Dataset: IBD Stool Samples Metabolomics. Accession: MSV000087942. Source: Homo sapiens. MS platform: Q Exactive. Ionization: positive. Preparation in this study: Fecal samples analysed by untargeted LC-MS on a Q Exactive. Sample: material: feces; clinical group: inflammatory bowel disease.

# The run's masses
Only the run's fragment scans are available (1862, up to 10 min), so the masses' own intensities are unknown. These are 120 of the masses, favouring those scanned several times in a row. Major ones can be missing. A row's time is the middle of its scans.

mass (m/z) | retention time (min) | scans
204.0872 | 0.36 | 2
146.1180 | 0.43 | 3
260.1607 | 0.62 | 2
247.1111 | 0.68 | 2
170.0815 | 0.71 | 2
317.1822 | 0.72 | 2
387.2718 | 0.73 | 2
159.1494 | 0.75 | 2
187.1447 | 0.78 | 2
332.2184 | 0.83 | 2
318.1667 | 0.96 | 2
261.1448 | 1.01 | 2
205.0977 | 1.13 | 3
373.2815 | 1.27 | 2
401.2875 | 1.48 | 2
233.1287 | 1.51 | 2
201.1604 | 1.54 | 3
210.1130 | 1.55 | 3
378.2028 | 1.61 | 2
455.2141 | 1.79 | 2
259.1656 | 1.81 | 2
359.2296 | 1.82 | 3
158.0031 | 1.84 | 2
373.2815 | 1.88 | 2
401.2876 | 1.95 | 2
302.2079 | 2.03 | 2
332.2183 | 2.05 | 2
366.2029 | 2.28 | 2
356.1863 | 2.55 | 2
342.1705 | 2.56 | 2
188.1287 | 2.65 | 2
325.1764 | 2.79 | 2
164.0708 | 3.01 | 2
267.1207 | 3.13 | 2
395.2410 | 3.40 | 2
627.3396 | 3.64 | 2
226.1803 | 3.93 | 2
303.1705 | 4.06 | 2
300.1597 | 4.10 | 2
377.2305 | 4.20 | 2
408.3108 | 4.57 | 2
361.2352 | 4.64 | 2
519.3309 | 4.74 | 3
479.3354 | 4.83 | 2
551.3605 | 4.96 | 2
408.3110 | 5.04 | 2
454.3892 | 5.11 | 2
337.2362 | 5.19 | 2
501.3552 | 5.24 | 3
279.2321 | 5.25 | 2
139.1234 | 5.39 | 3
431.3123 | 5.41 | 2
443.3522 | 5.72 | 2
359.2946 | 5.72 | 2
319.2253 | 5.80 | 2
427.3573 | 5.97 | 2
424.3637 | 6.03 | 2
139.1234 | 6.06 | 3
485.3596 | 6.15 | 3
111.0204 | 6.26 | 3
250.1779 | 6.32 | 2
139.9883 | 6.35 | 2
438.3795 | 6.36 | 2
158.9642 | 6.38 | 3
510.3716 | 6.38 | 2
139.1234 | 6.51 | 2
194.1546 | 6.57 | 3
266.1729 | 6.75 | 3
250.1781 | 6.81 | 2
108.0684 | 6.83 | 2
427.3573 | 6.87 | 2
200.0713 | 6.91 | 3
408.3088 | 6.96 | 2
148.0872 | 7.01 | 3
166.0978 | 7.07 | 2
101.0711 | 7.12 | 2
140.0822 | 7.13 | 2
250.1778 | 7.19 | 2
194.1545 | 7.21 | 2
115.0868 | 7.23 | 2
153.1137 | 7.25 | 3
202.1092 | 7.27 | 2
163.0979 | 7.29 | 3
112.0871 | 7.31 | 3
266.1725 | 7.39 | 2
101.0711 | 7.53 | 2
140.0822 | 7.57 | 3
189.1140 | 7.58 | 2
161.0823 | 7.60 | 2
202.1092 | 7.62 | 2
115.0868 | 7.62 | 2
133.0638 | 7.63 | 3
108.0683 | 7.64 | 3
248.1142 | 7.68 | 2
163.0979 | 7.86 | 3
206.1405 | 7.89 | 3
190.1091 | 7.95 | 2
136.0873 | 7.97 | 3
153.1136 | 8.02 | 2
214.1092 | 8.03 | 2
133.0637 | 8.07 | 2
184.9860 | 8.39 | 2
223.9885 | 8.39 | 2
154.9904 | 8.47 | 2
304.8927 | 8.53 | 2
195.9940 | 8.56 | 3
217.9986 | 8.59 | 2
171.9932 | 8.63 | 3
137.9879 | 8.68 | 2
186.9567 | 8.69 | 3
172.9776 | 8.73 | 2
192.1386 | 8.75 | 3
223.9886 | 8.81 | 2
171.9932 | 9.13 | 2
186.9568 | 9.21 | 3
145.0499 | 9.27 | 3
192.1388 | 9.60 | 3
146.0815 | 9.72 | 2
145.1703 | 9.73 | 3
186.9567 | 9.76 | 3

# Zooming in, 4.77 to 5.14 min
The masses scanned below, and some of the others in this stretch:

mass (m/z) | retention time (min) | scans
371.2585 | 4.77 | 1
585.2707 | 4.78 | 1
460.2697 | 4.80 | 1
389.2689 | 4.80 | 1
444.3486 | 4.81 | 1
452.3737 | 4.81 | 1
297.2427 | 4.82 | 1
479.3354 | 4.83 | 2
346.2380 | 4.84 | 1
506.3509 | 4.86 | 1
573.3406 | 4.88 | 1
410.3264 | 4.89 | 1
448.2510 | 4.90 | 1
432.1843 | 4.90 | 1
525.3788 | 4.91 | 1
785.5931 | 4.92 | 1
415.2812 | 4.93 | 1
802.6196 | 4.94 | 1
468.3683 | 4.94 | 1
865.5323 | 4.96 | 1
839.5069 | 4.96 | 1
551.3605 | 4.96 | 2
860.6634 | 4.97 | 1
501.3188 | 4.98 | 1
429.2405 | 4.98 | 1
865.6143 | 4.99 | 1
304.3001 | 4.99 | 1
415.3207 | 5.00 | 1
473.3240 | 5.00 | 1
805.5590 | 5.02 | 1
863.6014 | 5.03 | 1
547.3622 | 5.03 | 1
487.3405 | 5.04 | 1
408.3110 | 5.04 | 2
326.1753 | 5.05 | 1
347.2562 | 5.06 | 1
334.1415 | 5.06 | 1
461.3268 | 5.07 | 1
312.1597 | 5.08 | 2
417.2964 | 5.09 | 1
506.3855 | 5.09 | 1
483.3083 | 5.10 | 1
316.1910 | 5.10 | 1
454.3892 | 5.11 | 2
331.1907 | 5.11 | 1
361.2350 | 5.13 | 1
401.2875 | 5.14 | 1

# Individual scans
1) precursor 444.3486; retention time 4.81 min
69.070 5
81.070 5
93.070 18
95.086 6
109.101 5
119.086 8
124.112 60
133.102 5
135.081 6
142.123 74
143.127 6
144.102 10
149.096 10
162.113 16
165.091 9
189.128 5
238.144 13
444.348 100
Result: Best ion formula, uncertain: C28H46NO3+. Estimated probability 0.87.
Assigned peaks:
  m/z 69.070 C5H9+
  m/z 81.070 C6H9+
  m/z 93.070 C7H9+
  m/z 95.086 C7H11+
  m/z 109.101 C8H13+
  m/z 119.086 C9H11+
  m/z 124.112 C8H14N+
  m/z 133.102 C10H13+
  m/z 135.081 C9H11O+
  m/z 142.123 C8H16NO+
  m/z 144.102 C7H14NO2+
  m/z 149.096 C10H13O+
  m/z 162.113 C7H16NO3+
  m/z 165.091 C10H13O2+
  m/z 189.128 C13H17O+
  m/z 238.144 C13H20NO3+
  m/z 444.348 precursor

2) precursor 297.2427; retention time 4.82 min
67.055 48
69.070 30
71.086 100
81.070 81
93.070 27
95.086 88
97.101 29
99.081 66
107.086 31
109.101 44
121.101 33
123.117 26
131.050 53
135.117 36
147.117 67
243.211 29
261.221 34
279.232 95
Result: Ion formula C18H33O3+; adduct and structure open. Estimated probability 1.00.
Assigned peaks:
  m/z 67.055 C5H7+
  m/z 69.070 C5H9+
  m/z 71.086 C5H11+
  m/z 81.070 C6H9+
  m/z 93.070 C7H9+
  m/z 95.086 C7H11+
  m/z 97.101 C7H13+
  m/z 99.081 C6H11O+
  m/z 107.086 C8H11+
  m/z 109.101 C8H13+
  m/z 121.101 C9H13+
  m/z 123.117 C9H15+
  m/z 135.117 C10H15+
  m/z 147.117 C11H15+
  m/z 243.211 C18H27+ loss of 3 H2O
  m/z 261.221 C18H29O+ loss of 2 H2O
  m/z 279.232 C18H31O2+ loss of H2O

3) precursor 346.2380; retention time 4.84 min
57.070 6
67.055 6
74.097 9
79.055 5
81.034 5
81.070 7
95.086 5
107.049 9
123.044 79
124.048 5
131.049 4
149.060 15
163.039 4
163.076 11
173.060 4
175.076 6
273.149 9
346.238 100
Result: C21H32NO3+; most likely C21H31NO3 as [M+H]+. No structure assigned. Estimated probability 0.96. Likely class: Phenols.
Assigned peaks:
  m/z 57.070 C4H9+
  m/z 67.055 C5H7+
  m/z 74.097 C4H12N+
  m/z 79.055 C6H7+
  m/z 81.034 C5H5O+
  m/z 81.070 C6H9+
  m/z 95.086 C7H11+
  m/z 107.049 C7H7O+
  m/z 123.044 C7H7O2+
  m/z 131.049 C9H7O+
  m/z 149.060 C9H9O2+
  m/z 163.039 C9H7O3+
  m/z 163.076 C10H11O2+
  m/z 173.060 C11H9O2+
  m/z 175.076 C11H11O2+
  m/z 273.149 C17H21O3+ loss of C4H11N
  m/z 346.238 precursor
Candidates for C21H31NO3 [M+H]+, with the chance of each:
  CC(C)CNC(=O)C=CC=CCCCCCCc1ccc(O)c(O)c1 (in silico) (21%)
  not listed (79%)

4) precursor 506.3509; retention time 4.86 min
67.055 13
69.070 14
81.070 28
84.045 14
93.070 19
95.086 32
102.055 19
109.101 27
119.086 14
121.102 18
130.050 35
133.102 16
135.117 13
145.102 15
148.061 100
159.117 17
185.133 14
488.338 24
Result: Tentatively glutamylolithocholic acid, CC(CCC(=O)NC(CCC(=O)O)C(=O)O)C1CCC2C3CCC4CC(O)CCC4(C)C3CCC12C or a related isomer (C29H47NO6, [M+H]+). Estimated probability 0.50.
Assigned peaks:
  m/z 67.055 C5H7+
  m/z 69.070 C5H9+
  m/z 81.070 C6H9+
  m/z 84.045 C4H6NO+
  m/z 93.070 C7H9+
  m/z 95.086 C7H11+
  m/z 102.055 C4H8NO2+
  m/z 109.101 C8H13+
  m/z 119.086 C9H11+
  m/z 121.102 C9H13+
  m/z 130.050 C5H8NO3+
  m/z 133.102 C10H13+
  m/z 135.117 C10H15+
  m/z 145.102 C11H13+
  m/z 148.061 C5H10NO4+
  m/z 159.117 C12H15+
  m/z 185.133 C14H17+
  m/z 488.338 C29H46NO5+ loss of H2O
Candidates for C29H47NO6 [M+H]+, with the chance of each:
  glutamylolithocholic acid, CC(CCC(=O)NC(CCC(=O)O)C(=O)O)C1CCC2C3CCC4CC(O)CCC4(C)C3CCC12C (27%)
  not listed (73%)

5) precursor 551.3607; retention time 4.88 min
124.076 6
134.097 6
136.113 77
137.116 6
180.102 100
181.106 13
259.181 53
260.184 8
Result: By mass alone: 136.113 C9H14N+, 134.097 C9H12N+, 124.076 C7H10NO+.

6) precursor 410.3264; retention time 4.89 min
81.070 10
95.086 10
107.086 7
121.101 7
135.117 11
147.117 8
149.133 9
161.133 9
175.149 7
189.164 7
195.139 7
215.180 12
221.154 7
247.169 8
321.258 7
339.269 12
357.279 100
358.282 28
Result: [M+NH4]+, C24H40O4, C1CC2C(CC(O)C3(C)C(C(C)CCC(=O)O)CCC23)C2(C)CCC(O)CC12, Deoxycholic acid [level 2] The spectrum does not separate it from ChenoDeoxyCholic acid (CC(CCC(=O)O)C1CCC2C3C(O)CC4CC(O)CCC4(C)C3CCC12C).
Assigned peaks:
  m/z 81.070 C6H9+
  m/z 95.086 C7H11+
  m/z 107.086 C8H11+
  m/z 121.101 C9H13+
  m/z 135.117 C10H15+
  m/z 147.117 C11H15+
  m/z 149.133 C11H17+
  m/z 161.133 C12H17+
  m/z 175.149 C13H19+
  m/z 189.164 C14H21+
  m/z 195.139 C12H19O2+
  m/z 215.180 C16H23+
  m/z 221.154 C14H21O2+
  m/z 321.258 C24H33+
  m/z 339.269 C24H35O+
  m/z 357.279 C24H37O2+ loss of 2 H2O + NH3

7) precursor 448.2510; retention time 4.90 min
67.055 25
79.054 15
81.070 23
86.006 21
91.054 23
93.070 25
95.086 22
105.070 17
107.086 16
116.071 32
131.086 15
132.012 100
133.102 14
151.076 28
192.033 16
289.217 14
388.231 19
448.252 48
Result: Best ion formula, uncertain: C25H38NO4S+. This scan alone may not settle the call. Estimated probability 0.72.
Assigned peaks:
  m/z 67.055 C5H7+
  m/z 79.054 C6H7+
  m/z 81.070 C6H9+
  m/z 86.006 C3H4NS+
  m/z 91.054 C7H7+
  m/z 93.070 C7H9+
  m/z 95.086 C7H11+
  m/z 105.070 C8H9+
  m/z 107.086 C8H11+
  m/z 116.071 C5H10NO2+
  m/z 131.086 C10H11+
  m/z 132.012 C4H6NO2S+
  m/z 133.102 C10H13+
  m/z 151.076 C9H11O2+
  m/z 192.033 C6H10NO4S+
  m/z 289.217 C19H29O2+
  m/z 388.231 C23H34NO2S+ loss of C2H4O2
  m/z 448.252 precursor

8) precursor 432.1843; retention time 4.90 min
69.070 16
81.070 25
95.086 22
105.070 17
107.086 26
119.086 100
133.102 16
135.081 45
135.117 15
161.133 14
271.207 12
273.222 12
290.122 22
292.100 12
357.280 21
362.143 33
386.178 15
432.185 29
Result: Best ion formula, uncertain: C23H30NO5S+. Estimated probability 0.57.
Assigned peaks:
  m/z 69.070 C5H9+
  m/z 81.070 C6H9+
  m/z 95.086 C7H11+
  m/z 105.070 C8H9+
  m/z 107.086 C8H11+
  m/z 119.086 C9H11+
  m/z 133.102 C10H13+
  m/z 135.081 C9H11O+
  m/z 135.117 C10H15+
  m/z 161.133 C12H17+
  m/z 271.207 C19H27O+
  m/z 290.122 C16H20NO2S+
  m/z 292.100 C15H18NO3S+
  m/z 362.143 C19H24NO4S+ loss of C4H6O
  m/z 386.178 C22H28NO3S+ loss of CH2O2
  m/z 432.185 precursor

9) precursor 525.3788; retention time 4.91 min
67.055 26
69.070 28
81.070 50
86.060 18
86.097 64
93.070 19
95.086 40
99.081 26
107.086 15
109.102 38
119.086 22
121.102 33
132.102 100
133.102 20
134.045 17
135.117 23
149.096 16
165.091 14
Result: By mass alone: 149.096 C10H13O+, 135.117 C10H15+, 133.102 C10H13+, 132.102 C6H14NO2+, 121.102 C9H13+, 119.086 C9H11+, 109.102 C8H13+, 107.086 C8H11+, 99.081 C6H11O+, 95.086 C7H11+, 93.070 C7H9+, 86.097 C5H12N+, 86.060 C4H8NO+, 81.070 C6H9+, 69.070 C5H9+, 67.055 C5H7+. Commonly read as 86.097 (leucine or isoleucine immonium), though other structures fit.

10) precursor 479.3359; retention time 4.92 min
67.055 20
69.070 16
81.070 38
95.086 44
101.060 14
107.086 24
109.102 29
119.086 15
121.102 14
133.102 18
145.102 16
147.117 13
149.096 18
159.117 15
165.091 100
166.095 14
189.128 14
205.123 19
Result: Best ion formula, uncertain: C28H47O6+. Estimated probability 0.81.
Assigned peaks:
  m/z 67.055 C5H7+
  m/z 69.070 C5H9+
  m/z 81.070 C6H9+
  m/z 95.086 C7H11+
  m/z 101.060 C5H9O2+
  m/z 107.086 C8H11+
  m/z 109.102 C8H13+
  m/z 119.086 C9H11+
  m/z 121.102 C9H13+
  m/z 133.102 C10H13+
  m/z 145.102 C11H13+
  m/z 147.117 C11H15+
  m/z 149.096 C10H13O+
  m/z 159.117 C12H15+
  m/z 165.091 C10H13O2+
  m/z 189.128 C13H17O+
  m/z 205.123 C13H17O2+

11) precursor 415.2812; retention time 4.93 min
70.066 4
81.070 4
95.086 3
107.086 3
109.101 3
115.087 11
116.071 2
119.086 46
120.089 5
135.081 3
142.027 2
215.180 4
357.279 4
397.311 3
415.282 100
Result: Appears at about the same time as scan 6, and the two masses fit one molecule, C24H40O4, as [M+NH4]+ there and [M+Na]+ here. The ion is then C24H40NaO4+.
Assigned peaks:
  m/z 81.070 C6H9+
  m/z 95.086 C7H11+
  m/z 107.086 C8H11+
  m/z 109.101 C8H13+
  m/z 119.086 C9H11+
  m/z 135.081 C9H11O+
  m/z 215.180 C16H23+
  m/z 357.279 C24H37O2+
  m/z 415.282 precursor
Candidates for C24H40O4 [M+Na]+, with the chance of each:
  Deoxycholic acid, CC(CCC(=O)O)C1CCC2C3CCC4CC(O)CCC4(C)C3CC(O)C12C (15%)
  Hyodeoxycholic acid, CC(CCC(=O)O)C1CCC2C3CC(O)C4CC(O)CCC4(C)C3CCC12C (7%)
  CC(CCC(=O)O)C1CCC2C3CCC4CC(O)CCC4(C)C3C(O)CC12C (7%)
  11beta,12beta-Dihydroxy-5beta-cholan-24-oic Acid, CC(CCC(=O)O)C1CCC2C3CCC4CCCCC4(C)C3C(O)C(O)C12C (7%)
  ChenoDeoxyCholic acid, CC(CCC(=O)O)C1CCC2C3C(O)CC4CC(O)CCC4(C)C3CCC12C (5%)
  not listed (59%)

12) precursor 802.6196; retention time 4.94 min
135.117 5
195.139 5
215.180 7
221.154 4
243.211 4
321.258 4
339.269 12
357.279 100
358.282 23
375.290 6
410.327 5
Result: Appears at about the same time as scan 6, and together they fit one molecule, C24H40O4, as [M+NH4]+ there and [2M+NH4]+ here. That would make the ion C48H84NO8+.
Assigned peaks:
  m/z 135.117 C10H15+
  m/z 195.139 C12H19O2+
  m/z 215.180 C16H23+
  m/z 221.154 C14H21O2+
  m/z 243.211 C18H27+
  m/z 321.258 C24H33+
  m/z 339.269 C24H35O+
  m/z 357.279 C24H37O2+
  m/z 375.290 C24H39O3+
  m/z 410.327 C24H44NO4+

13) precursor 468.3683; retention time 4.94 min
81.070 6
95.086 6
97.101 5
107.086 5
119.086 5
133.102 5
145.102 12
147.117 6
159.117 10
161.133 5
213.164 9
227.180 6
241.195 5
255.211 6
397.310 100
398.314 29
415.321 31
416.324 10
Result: Level 2: trihydroxycholestanoic acid | C27H46O5 | [M+NH4]+ | CC(CCCC(C)C1CCC2C3C(O)CC4CC(O)CCC4(C)C3CC(O)C12C)C(=O)O.
Assigned peaks:
  m/z 81.070 C6H9+
  m/z 95.086 C7H11+
  m/z 97.101 C7H13+
  m/z 107.086 C8H11+
  m/z 119.086 C9H11+
  m/z 133.102 C10H13+
  m/z 145.102 C11H13+
  m/z 147.117 C11H15+
  m/z 159.117 C12H15+
  m/z 161.133 C12H17+
  m/z 213.164 C16H21+
  m/z 227.180 C17H23+
  m/z 241.195 C18H25+
  m/z 255.211 C19H27+
  m/z 397.310 C27H41O2+
  m/z 415.321 C27H43O3+ loss of 2 H2O + NH3

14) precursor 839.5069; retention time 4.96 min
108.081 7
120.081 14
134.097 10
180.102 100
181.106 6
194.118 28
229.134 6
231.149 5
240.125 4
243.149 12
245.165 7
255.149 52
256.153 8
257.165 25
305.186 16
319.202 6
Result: By mass alone: 134.097 C9H12N+, 120.081 C8H10N+, 108.081 C7H10N+.

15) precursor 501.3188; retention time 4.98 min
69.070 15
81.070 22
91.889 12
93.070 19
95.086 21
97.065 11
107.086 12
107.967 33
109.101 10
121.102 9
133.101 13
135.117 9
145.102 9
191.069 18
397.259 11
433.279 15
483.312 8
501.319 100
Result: Best ion formula, uncertain: C28H46NaO6+. This ion alone may not settle the call. Estimated probability 0.89.
Assigned peaks:
  m/z 69.070 C5H9+
  m/z 81.070 C6H9+
  m/z 93.070 C7H9+
  m/z 95.086 C7H11+
  m/z 97.065 C6H9O+
  m/z 107.086 C8H11+
  m/z 109.101 C8H13+
  m/z 121.102 C9H13+
  m/z 133.101 C10H13+
  m/z 135.117 C10H15+
  m/z 145.102 C11H13+
  m/z 191.069 C9H12NaO3+
  m/z 397.259 C22H37O6+
  m/z 501.319 precursor

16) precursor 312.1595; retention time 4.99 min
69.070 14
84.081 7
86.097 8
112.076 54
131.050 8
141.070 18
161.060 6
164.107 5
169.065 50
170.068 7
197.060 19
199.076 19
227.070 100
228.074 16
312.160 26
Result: [M+H]+ of C19H21NO3, probably Piperettine, O=C(C=CC=CC=Cc1ccc2c(c1)OCO2)N1CCCCC1. Estimated probability 0.72. Likely class: Benzodioxoles.
Assigned peaks:
  m/z 69.070 C5H9+
  m/z 84.081 C5H10N+ tetrahydropyridinium (piperidine type)
  m/z 86.097 C5H12N+
  m/z 112.076 C6H10NO+
  m/z 131.050 C9H7O+
  m/z 141.070 C11H9+
  m/z 161.060 C10H9O2+
  m/z 164.107 C10H14NO+
  m/z 169.065 C12H9O+
  m/z 197.060 C13H9O2+
  m/z 199.076 C13H11O2+
  m/z 227.070 C14H11O3+ loss of C5H11N
  m/z 312.160 precursor
Candidates for C19H21NO3 [M+H]+, with the chance of each:
  Piperettine, O=C(C=CC=CC=Cc1ccc2c(c1)OCO2)N1CCCCC1 (72%)
  not listed (28%)

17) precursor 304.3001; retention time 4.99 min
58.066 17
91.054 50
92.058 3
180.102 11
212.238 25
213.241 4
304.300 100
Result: Benzododecinium, CCCCCCCCCCCC[N+](C)(C)Cc1ccccc1 or a close isomer (C21H38N, [M]+). Estimated probability 0.94.
Assigned peaks:
  m/z 58.066 C3H8N+
  m/z 91.054 C7H7+
  m/z 212.238 C14H30N+ loss of C7H8
  m/z 304.300 precursor

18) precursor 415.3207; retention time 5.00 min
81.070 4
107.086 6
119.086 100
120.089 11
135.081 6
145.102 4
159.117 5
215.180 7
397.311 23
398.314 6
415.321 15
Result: Elutes with scan 13, and the two masses fit one molecule, C27H46O5, as [M+NH4]+ there and [M+H-2H2O]+ here. The ion is then C27H43O3+.
Assigned peaks:
  m/z 81.070 C6H9+
  m/z 107.086 C8H11+
  m/z 119.086 C9H11+
  m/z 135.081 C9H11O+
  m/z 145.102 C11H13+
  m/z 159.117 C12H15+
  m/z 215.180 C16H23+
  m/z 397.311 C27H41O2+ loss of H2O
  m/z 415.321 precursor

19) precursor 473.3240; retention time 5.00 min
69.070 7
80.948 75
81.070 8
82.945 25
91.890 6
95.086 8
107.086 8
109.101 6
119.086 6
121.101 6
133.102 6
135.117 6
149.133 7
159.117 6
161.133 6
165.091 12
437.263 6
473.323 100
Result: Appears at about the same time as scan 13, and the two masses fit one molecule, C27H46O5, as [M+NH4]+ there and [M+Na]+ here. The ion is then C27H46NaO5+.

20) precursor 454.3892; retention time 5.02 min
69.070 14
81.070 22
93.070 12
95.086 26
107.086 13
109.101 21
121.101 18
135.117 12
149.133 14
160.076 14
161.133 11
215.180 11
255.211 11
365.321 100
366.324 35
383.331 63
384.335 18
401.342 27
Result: C27H52NO4+; most likely C27H48O4 as [M+NH4]+. No structure assigned. Estimated probability 0.98.
Assigned peaks:
  m/z 69.070 C5H9+
  m/z 81.070 C6H9+
  m/z 93.070 C7H9+
  m/z 95.086 C7H11+
  m/z 107.086 C8H11+
  m/z 109.101 C8H13+
  m/z 121.101 C9H13+
  m/z 135.117 C10H15+
  m/z 149.133 C11H17+
  m/z 160.076 C10H10NO+
  m/z 161.133 C12H17+
  m/z 215.180 C16H23+
  m/z 365.321 C27H41+
  m/z 383.331 C27H43O+
  m/z 401.342 C27H45O2+ loss of 2 H2O + NH3
Candidates for C27H48O4 [M+NH4]+, with the chance of each:
  Cholestane-3,7,12,25-tetrol, CC(CCCC(C)(C)O)C1CCC2C3C(O)CC4CC(O)CCC4(C)C3CC(O)C12C (11%)
  5beta-cholestane-3alpha,7alpha,12alpha,26-tetrol, CC(CO)CCCC(C)C1CCC2C3C(O)CC4CC(O)CCC4(C)C3CC(O)C12C (8%)
  5beta-cholestane-3alpha,7alpha,12alpha,24-tetrol, CC(C)C(O)CCC(C)C1CCC2C3C(O)CC4CC(O)CCC4(C)C3CC(O)C12C (5%)
  5beta-Cholestane-3alpha,7alpha,12alpha,23-tetrol, CC(C)CC(O)CC(C)C1CCC2C3C(O)CC4CC(O)CCC4(C)C3CC(O)C12C (3%)
  not listed (73%)

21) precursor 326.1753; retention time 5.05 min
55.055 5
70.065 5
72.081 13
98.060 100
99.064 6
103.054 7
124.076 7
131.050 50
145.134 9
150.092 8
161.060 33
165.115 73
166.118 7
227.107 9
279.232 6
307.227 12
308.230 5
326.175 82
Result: [M+H]+ of C20H23NO3, probably O=C(C=CC=CCCC=Cc1ccc2c(c1)OCO2)N1CCCC1. Estimated probability 0.71.
Assigned peaks:
  m/z 55.055 C4H7+
  m/z 70.065 C4H8N+ pyrrolinium (proline/pyrrolidine immonium)
  m/z 72.081 C4H10N+
  m/z 98.060 C5H8NO+
  m/z 103.054 C8H7+
  m/z 124.076 C7H10NO+
  m/z 131.050 C9H7O+
  m/z 150.092 C9H12NO+
  m/z 161.060 C10H9O2+
  m/z 165.115 C10H15NO+•
  m/z 227.107 C15H15O2+ loss of C5H9NO
  m/z 326.175 precursor
Candidates for C20H23NO3 [M+H]+, with the chance of each:
  O=C(C=CC=CCCC=Cc1ccc2c(c1)OCO2)N1CCCC1 (71%)
  not listed (29%)

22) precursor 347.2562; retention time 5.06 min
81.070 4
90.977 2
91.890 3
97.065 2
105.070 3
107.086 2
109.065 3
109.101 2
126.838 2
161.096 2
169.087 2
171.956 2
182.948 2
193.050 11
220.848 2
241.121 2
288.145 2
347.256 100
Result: Best ion formula, uncertain: C20H36NaO3+. This ion alone may not settle the call.

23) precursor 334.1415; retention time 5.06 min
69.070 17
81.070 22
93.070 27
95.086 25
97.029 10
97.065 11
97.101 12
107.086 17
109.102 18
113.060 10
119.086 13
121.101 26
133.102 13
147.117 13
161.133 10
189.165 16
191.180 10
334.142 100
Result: Elutes with scan 16, and together they fit one molecule, C19H21NO3, as [M+H]+ there and [M+Na]+ here. [M+Na]+ of C19H21NO3, probably Piperettine, O=C(C=CC=CC=Cc1ccc2c(c1)OCO2)N1CCCCC1. This ion alone may not settle the call. Estimated probability 0.72.
Assigned peaks:
  m/z 69.070 C5H9+
  m/z 81.070 C6H9+
  m/z 93.070 C7H9+
  m/z 95.086 C7H11+
  m/z 97.029 C5H5O2+
  m/z 97.065 C6H9O+
  m/z 97.101 C7H13+
  m/z 107.086 C8H11+
  m/z 109.102 C8H13+
  m/z 113.060 C6H9O2+
  m/z 119.086 C9H11+
  m/z 121.101 C9H13+
  m/z 133.102 C10H13+
  m/z 147.117 C11H15+
  m/z 161.133 C12H17+
  m/z 334.142 precursor

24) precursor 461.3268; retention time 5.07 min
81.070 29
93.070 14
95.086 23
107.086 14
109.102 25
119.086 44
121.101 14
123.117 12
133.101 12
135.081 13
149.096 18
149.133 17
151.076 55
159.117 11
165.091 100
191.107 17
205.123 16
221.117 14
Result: Ion formula C28H45O5+; adduct and structure open. Estimated probability 0.97.
Assigned peaks:
  m/z 81.070 C6H9+
  m/z 93.070 C7H9+
  m/z 95.086 C7H11+
  m/z 107.086 C8H11+
  m/z 109.102 C8H13+
  m/z 119.086 C9H11+
  m/z 121.101 C9H13+
  m/z 123.117 C9H15+
  m/z 133.101 C10H13+
  m/z 135.081 C9H11O+
  m/z 149.096 C10H13O+
  m/z 149.133 C11H17+
  m/z 151.076 C9H11O2+
  m/z 159.117 C12H15+
  m/z 165.091 C10H13O2+
  m/z 191.107 C12H15O2+
  m/z 205.123 C13H17O2+
  m/z 221.117 C13H17O3+

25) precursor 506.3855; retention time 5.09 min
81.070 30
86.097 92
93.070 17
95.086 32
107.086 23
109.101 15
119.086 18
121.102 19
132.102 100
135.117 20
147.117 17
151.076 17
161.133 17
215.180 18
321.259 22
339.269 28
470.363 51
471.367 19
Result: Likely leucinodeoxycholic acid, CC(C)CC(NC(=O)CCC(C)C1CCC2C3CCC4CC(O)CCC4(C)C3CC(O)C12C)C(=O)O or a close isomer (C30H51NO5, [M+H]+). Estimated probability 0.70.
Assigned peaks:
  m/z 81.070 C6H9+
  m/z 86.097 C5H12N+
  m/z 93.070 C7H9+
  m/z 95.086 C7H11+
  m/z 107.086 C8H11+
  m/z 109.101 C8H13+
  m/z 119.086 C9H11+
  m/z 121.102 C9H13+
  m/z 132.102 C6H14NO2+
  m/z 135.117 C10H15+
  m/z 147.117 C11H15+
  m/z 151.076 C9H11O2+
  m/z 161.133 C12H17+
  m/z 215.180 C16H23+
  m/z 470.363 C30H48NO3+ loss of 2 H2O

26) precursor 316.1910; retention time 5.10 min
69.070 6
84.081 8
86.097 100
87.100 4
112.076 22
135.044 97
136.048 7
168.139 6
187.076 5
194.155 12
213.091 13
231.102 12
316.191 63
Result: Level 3: C19H25NO3 | [M+H]+ | piperettine or isomer | C1CCN(C(=O)CCCCC=Cc2ccc3c(c2)OCO3)CC1.
Assigned peaks:
  m/z 84.081 C5H10N+
  m/z 86.097 C5H12N+
  m/z 112.076 C6H10NO+
  m/z 135.044 C8H7O2+
  m/z 187.076 C12H11O2+
  m/z 194.155 C12H20NO+
  m/z 213.091 C14H13O2+
  m/z 231.102 C14H15O3+ loss of C5H11N
  m/z 316.191 precursor

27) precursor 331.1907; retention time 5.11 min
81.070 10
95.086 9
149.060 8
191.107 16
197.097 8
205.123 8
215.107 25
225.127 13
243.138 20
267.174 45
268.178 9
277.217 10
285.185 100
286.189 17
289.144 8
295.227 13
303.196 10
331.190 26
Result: [M+H]+ of C20H26O4. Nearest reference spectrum carnosol, C12CC3OC(=O)C1(CCCC2(C)C)c1c3cc(C(C)C)c(O)c1O; the fit is partial, so an isomer is as likely.
Assigned peaks:
  m/z 191.107 C12H15O2+
  m/z 197.097 C14H13O+
  m/z 205.123 C13H17O2+
  m/z 215.107 C14H15O2+
  m/z 225.127 C16H17O+
  m/z 243.138 C16H19O2+ loss of C4H8O2
  m/z 267.174 C19H23O+ loss of CH2O2 + H2O
  m/z 285.185 C19H25O2+ loss of CH2O2
  m/z 289.144 C17H21O4+ loss of C3H6
  m/z 303.196 C19H27O3+ loss of CO
  m/z 331.190 precursor

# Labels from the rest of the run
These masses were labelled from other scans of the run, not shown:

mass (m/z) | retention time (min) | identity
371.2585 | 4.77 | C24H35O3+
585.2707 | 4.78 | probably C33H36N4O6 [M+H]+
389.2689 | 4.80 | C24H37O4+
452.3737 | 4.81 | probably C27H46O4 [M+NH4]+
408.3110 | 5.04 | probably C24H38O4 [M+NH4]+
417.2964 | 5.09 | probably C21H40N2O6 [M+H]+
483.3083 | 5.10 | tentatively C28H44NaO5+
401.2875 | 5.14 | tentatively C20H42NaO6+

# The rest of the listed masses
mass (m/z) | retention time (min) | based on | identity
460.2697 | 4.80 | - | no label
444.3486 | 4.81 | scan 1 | tentatively C28H46NO3+
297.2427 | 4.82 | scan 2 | C18H33O3+
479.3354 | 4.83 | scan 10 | tentatively C28H47O6+
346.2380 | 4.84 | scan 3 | probably C21H31NO3 [M+H]+
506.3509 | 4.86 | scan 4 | tentatively glutamylolithocholic acid or an isomer, C29H47NO6 [M+H]+
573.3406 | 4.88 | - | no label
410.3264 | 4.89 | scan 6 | putatively Deoxycholic acid or an isomer, C24H40O4 [M+NH4]+
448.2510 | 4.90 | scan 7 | tentatively C25H38NO4S+
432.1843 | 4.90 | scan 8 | tentatively C23H30NO5S+
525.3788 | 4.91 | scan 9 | no label
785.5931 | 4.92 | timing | probably [2M+H]+ of the molecule that gives 410.3264 (putatively Deoxycholic acid or an isomer)
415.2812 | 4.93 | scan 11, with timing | probably [M+Na]+ of the molecule that gives 410.3264 (putatively Deoxycholic acid or an isomer)
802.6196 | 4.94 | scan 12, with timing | probably [2M+NH4]+ of the molecule that gives 410.3264 (putatively Deoxycholic acid or an isomer)
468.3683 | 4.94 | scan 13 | putatively trihydroxycholestanoic acid, C27H46O5 [M+NH4]+
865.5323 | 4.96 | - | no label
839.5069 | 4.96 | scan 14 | no label
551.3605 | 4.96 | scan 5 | no label
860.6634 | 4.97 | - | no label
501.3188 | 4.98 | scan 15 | tentatively C28H46NaO6+
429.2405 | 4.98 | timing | probably [M+K]+ of the molecule that gives 408.3110 (C24H38O4)
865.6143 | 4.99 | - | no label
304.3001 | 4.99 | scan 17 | Benzododecinium or an isomer, C21H38N [M]+, usually a lab contaminant
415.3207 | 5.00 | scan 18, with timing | probably [M+H-2H2O]+ of the molecule that gives 468.3683 (putatively trihydroxycholestanoic acid)
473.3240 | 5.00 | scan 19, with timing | probably [M+Na]+ of the molecule that gives 468.3683 (putatively trihydroxycholestanoic acid)
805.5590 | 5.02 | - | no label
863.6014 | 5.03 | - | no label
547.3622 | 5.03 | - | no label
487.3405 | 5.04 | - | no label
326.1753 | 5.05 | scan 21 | likely O=C(C=CC=CCCC=Cc1ccc2c(c1)OCO2)N1CCCC1, C20H23NO3 [M+H]+
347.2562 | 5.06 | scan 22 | tentatively C20H36NaO3+
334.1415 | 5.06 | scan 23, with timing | probably [M+Na]+ of the molecule that gives 312.1597 (likely Piperettine)
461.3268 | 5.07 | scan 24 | C28H45O5+
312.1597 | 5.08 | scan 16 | likely Piperettine, C19H21NO3 [M+H]+
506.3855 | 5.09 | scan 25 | likely leucinodeoxycholic acid or an isomer, C30H51NO5 [M+H]+
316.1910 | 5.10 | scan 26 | tentatively piperettine or an isomer, C19H25NO3 [M+H]+
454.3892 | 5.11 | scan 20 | probably C27H48O4 [M+NH4]+
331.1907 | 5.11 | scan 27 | tentatively carnosol or an isomer, C20H26O4 [M+H]+
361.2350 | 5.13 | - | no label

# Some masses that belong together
- At 4.89 min, 4 masses probably come from one molecule, putatively Deoxycholic acid or an isomer (C24H40O4): 410.3264 [M+NH4]+, 415.2812 [M+Na]+, 785.5931 [2M+H]+ and 802.6196 [2M+NH4]+.
- At 4.94 min, 3 masses probably come from one molecule, putatively trihydroxycholestanoic acid (C27H46O5): 468.3683 [M+NH4]+, 473.3240 [M+Na]+ and 415.3207 [M+H-2H2O]+.
- At 5.04 min, 2 masses probably come from one molecule, C24H38O4: 408.3110 [M+NH4]+ and 429.2405 [M+K]+.
- At 5.08 min, 2 masses probably come from one molecule, likely Piperettine (C19H21NO3): 312.1597 [M+H]+ and 334.1415 [M+Na]+.